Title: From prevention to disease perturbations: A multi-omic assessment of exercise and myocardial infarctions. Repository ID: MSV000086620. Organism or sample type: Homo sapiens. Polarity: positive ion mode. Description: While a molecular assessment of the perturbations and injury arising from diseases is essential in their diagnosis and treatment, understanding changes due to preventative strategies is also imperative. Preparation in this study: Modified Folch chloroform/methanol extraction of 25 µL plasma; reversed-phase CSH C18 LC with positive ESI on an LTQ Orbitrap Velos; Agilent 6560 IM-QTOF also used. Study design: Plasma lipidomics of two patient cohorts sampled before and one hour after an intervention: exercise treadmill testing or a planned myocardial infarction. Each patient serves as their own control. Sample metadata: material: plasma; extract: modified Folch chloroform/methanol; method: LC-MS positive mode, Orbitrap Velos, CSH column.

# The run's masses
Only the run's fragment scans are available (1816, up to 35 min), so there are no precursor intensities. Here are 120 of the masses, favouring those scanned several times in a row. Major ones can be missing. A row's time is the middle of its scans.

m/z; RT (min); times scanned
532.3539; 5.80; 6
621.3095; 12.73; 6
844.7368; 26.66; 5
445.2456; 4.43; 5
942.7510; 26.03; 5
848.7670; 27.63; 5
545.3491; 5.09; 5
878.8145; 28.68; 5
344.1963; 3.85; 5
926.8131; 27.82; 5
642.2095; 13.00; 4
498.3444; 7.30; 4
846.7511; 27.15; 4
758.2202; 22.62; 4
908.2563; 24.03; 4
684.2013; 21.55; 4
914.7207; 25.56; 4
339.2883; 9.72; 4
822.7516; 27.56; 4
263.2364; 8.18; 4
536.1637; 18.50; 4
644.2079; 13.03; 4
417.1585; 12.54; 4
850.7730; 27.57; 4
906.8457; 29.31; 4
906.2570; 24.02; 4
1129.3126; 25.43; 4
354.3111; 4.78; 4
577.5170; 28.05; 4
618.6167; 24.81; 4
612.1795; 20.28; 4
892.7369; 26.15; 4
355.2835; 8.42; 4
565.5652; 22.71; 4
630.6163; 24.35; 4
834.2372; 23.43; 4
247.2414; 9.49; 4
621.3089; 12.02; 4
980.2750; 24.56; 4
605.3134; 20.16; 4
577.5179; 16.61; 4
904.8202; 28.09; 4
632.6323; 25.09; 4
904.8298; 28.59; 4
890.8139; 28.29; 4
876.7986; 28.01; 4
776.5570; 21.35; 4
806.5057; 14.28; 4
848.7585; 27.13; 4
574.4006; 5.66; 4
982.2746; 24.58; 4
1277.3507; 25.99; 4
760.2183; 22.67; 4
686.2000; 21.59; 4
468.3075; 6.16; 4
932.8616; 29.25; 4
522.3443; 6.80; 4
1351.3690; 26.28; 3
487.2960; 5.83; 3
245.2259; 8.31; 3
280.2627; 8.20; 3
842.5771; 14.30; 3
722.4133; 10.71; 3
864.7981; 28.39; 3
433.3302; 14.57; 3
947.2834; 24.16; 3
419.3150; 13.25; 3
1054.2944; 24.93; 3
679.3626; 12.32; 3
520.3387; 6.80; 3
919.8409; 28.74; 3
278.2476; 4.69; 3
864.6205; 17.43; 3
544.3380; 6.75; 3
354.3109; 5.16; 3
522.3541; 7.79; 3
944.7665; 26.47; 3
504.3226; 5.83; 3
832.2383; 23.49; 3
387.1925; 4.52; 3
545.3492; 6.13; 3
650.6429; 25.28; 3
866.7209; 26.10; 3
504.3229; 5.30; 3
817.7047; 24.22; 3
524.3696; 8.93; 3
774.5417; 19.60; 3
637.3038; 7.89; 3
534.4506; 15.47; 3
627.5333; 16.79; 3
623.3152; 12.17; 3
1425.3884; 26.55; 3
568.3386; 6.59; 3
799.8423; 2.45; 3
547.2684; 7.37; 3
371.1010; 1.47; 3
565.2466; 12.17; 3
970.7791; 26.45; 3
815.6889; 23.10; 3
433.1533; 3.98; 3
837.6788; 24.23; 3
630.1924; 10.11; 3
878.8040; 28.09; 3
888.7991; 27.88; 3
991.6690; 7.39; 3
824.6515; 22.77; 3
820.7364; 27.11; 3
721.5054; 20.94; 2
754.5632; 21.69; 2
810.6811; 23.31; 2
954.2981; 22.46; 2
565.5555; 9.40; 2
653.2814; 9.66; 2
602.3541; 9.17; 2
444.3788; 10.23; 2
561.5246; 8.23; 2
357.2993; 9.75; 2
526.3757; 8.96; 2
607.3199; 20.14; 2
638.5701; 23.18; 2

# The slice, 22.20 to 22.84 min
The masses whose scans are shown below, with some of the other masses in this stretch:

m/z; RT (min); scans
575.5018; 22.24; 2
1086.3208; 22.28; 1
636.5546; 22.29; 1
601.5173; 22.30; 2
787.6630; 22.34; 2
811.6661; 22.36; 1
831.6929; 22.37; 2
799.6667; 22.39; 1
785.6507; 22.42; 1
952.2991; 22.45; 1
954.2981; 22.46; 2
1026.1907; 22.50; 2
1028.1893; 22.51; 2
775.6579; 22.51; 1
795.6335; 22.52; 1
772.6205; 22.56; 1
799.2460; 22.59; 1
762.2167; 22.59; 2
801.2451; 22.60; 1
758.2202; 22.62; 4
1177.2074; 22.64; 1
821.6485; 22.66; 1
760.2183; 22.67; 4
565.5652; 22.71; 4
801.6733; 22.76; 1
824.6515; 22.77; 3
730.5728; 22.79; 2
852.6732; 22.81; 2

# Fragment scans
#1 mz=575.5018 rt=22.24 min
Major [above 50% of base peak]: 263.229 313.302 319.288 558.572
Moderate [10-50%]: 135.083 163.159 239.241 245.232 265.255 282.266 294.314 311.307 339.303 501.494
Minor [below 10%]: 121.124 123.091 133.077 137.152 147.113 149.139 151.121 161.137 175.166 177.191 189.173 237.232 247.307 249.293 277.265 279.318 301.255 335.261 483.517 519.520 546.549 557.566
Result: Ion formula probably C37H67O4+. Much of the strong signal is not assigned to this ion.

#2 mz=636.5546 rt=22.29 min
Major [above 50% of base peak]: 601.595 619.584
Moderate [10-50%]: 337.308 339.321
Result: Ion formula probably C39H74NO5+. This scan alone may not settle the call. Much of the strong signal is not assigned to this ion.

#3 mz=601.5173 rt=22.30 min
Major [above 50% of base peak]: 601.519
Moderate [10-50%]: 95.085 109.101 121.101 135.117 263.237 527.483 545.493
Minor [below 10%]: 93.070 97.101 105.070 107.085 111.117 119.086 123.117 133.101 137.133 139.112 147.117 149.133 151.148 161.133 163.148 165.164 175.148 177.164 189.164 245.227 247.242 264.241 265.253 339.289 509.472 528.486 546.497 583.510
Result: Likely formula C39H70O5 ([M+H-H2O]+, ion C39H69O4+). Estimated probability 0.85.
Assigned peaks:
  93.070 C7H9+
  95.085 C7H11+
  97.101 C7H13+
  105.070 C8H9+
  107.085 C8H11+
  109.101 C8H13+
  111.117 C8H15+
  119.086 C9H11+
  121.101 C9H13+
  123.117 C9H15+
  133.101 C10H13+
  135.117 C10H15+
  137.133 C10H17+
  139.112 C9H15O+
  147.117 C11H15+
  149.133 C11H17+
  151.148 C11H19+
  161.133 C12H17+
  163.148 C12H19+
  165.164 C12H21+
  175.148 C13H19+
  177.164 C13H21+
  189.164 C14H21+
  245.227 C18H29+
  247.242 C18H31+
  263.237 C18H31O+
  265.253 C18H33O+
  339.289 C21H39O3+
  509.472 C36H61O+ loss of C3H8O3
  527.483 C36H63O2+ loss of C3H6O2
  545.493 C36H65O3+ loss of C3H4O
  583.510 C39H67O3+ loss of H2O
  601.519 C39H69O4+ (precursor)

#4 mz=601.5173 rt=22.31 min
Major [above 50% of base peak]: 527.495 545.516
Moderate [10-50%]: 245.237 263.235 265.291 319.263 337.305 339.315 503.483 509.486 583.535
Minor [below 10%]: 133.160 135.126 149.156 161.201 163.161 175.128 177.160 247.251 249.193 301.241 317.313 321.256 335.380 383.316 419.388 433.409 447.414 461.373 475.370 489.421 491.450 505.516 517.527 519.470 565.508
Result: Ion formula probably C39H69O4+. Much of the strong signal is not assigned to this ion.

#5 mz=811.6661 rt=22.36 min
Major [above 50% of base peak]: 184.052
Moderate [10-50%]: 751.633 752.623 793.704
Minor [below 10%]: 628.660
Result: Probably SM 42:3;O2, C47H91N2O6P, as [M+H]+. This scan alone may not settle the call. Estimated probability 0.76.
Assigned peaks:
  751.633 C46H88O5P+ loss of CH4N2O

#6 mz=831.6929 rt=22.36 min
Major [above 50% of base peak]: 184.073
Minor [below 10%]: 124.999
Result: Likely formula C47H95N2O7P ([M+H]+, ion C47H96N2O7P+). Estimated probability 0.84.
Assigned peaks:
  184.073 C5H15NO4P+

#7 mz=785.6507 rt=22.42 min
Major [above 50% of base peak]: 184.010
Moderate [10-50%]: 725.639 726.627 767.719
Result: Ion formula probably C45H90N2O6P+. This scan alone may not settle the call.

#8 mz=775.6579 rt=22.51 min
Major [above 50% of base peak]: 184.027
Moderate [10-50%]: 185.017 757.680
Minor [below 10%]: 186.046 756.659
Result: Ion formula probably C44H90N2O6P+. What was isolated is the M+2 isotope of that ion.

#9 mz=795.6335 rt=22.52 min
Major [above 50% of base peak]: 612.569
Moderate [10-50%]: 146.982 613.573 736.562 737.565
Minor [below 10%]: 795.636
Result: Likely formula C44H89N2O6P ([M+Na]+, ion C44H89N2NaO6P+). Estimated probability 0.78. Class: Sphingolipids.
Assigned peaks:
  146.982 C2H5NaO4P+
  736.562 C41H80NNaO6P+ loss of C3H9N
  795.636 C44H89N2NaO6P+ (precursor)

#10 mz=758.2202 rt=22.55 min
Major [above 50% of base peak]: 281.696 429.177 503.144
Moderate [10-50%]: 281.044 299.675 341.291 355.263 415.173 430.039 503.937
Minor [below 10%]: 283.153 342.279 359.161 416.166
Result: Reads as siloxane background ion. This scan alone may not settle the call. Estimated probability 0.93.

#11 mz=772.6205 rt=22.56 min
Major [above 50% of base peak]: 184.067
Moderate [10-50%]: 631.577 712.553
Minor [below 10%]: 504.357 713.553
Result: Ion formula probably C44H87NO7P+. Much of the strong signal is not assigned to this ion.

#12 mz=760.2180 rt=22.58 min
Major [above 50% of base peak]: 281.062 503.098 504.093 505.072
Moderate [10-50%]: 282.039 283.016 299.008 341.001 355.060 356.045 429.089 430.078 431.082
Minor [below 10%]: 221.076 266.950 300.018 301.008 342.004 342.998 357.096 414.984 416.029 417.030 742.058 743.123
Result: Reads as siloxane background ion. This scan alone may not settle the call. Estimated probability 0.93.

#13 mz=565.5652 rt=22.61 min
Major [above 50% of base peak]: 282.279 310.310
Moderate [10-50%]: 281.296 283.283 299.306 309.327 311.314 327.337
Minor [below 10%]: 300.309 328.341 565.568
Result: [M+H]+ of C36H72N2O2; probably N-[2-(hexadecanoylamino)ethyl]octadecanamide, CCCCCCCCCCCCCCCCCC(=O)NCCNC(=O)CCCCCCCCCCCCCCC or a near isomer. Estimated probability 0.73. Class: Fatty Acyls.
Assigned peaks:
  281.296 C18H37N2+
  282.279 C18H36NO+
  299.306 C18H39N2O+
  309.327 C20H41N2+
  310.310 C20H40NO+
  327.337 C20H43N2O+
  565.568 C36H73N2O2+ (precursor)

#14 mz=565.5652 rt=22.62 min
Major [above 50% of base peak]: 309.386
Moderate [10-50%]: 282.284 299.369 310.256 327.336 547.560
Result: Ion formula probably C36H73N2O2+. Much of the strong signal is not assigned to this ion.

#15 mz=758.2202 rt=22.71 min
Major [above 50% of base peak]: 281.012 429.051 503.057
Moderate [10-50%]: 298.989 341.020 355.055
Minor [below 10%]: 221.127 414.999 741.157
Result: Reads as siloxane background ion. This scan alone may not settle the call. Estimated probability 0.93.

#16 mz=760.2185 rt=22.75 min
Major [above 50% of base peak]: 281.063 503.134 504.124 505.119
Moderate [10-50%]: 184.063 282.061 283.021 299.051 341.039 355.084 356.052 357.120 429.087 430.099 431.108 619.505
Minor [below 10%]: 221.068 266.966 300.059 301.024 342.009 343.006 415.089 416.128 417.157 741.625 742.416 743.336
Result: Reads as siloxane background ion. This scan alone may not settle the call. Estimated probability 0.93.

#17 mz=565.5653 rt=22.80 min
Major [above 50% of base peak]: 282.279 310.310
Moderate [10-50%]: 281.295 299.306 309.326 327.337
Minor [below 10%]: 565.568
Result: [M+H]+ of C36H72N2O2; probably N-[2-(hexadecanoylamino)ethyl]octadecanamide, CCCCCCCCCCCCCCCCCC(=O)NCCNC(=O)CCCCCCCCCCCCCCC or a near isomer. Estimated probability 0.73. Class: Fatty Acyls.
Assigned peaks:
  281.295 C18H37N2+
  282.279 C18H36NO+
  299.306 C18H39N2O+
  309.326 C20H41N2+
  310.310 C20H40NO+
  327.337 C20H43N2O+
  565.568 C36H73N2O2+ (precursor)

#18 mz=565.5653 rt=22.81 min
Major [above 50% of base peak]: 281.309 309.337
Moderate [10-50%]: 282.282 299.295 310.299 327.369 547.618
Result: The ion is C36H73N2O2+. This scan alone may not settle the call.

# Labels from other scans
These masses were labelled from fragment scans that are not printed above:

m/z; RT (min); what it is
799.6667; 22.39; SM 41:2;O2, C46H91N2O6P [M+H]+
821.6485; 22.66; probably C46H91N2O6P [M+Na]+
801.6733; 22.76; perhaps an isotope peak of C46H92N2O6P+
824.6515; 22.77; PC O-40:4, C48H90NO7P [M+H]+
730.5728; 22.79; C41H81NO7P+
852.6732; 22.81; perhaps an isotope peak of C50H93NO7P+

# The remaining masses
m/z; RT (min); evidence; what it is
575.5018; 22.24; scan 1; tentatively C37H67O4+ (the spectrum may be mixed)
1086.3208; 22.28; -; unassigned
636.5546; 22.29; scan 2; tentatively C39H74NO5+ (the spectrum may be mixed)
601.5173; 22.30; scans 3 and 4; probably C39H70O5 [M+H-H2O]+
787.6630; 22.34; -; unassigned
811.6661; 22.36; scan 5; likely SM 42:3;O2, C47H91N2O6P [M+H]+
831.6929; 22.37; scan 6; probably C47H95N2O7P [M+H]+
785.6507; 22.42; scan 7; tentatively C45H90N2O6P+
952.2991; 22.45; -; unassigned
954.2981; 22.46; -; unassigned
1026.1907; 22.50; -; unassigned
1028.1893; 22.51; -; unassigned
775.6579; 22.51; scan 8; perhaps an isotope peak of C44H90N2O6P+
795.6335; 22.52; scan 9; probably C44H89N2O6P [M+Na]+
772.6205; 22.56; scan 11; tentatively C44H87NO7P+ (the spectrum may be mixed)
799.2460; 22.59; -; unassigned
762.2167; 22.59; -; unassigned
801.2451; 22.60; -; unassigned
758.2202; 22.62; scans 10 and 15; probably a siloxane background ion
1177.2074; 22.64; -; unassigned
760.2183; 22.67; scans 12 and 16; probably a siloxane background ion
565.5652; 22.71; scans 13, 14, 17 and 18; likely N-[2-(hexadecanoylamino)ethyl]octadecanamide or an isomer, C36H72N2O2 [M+H]+, usually a lab contaminant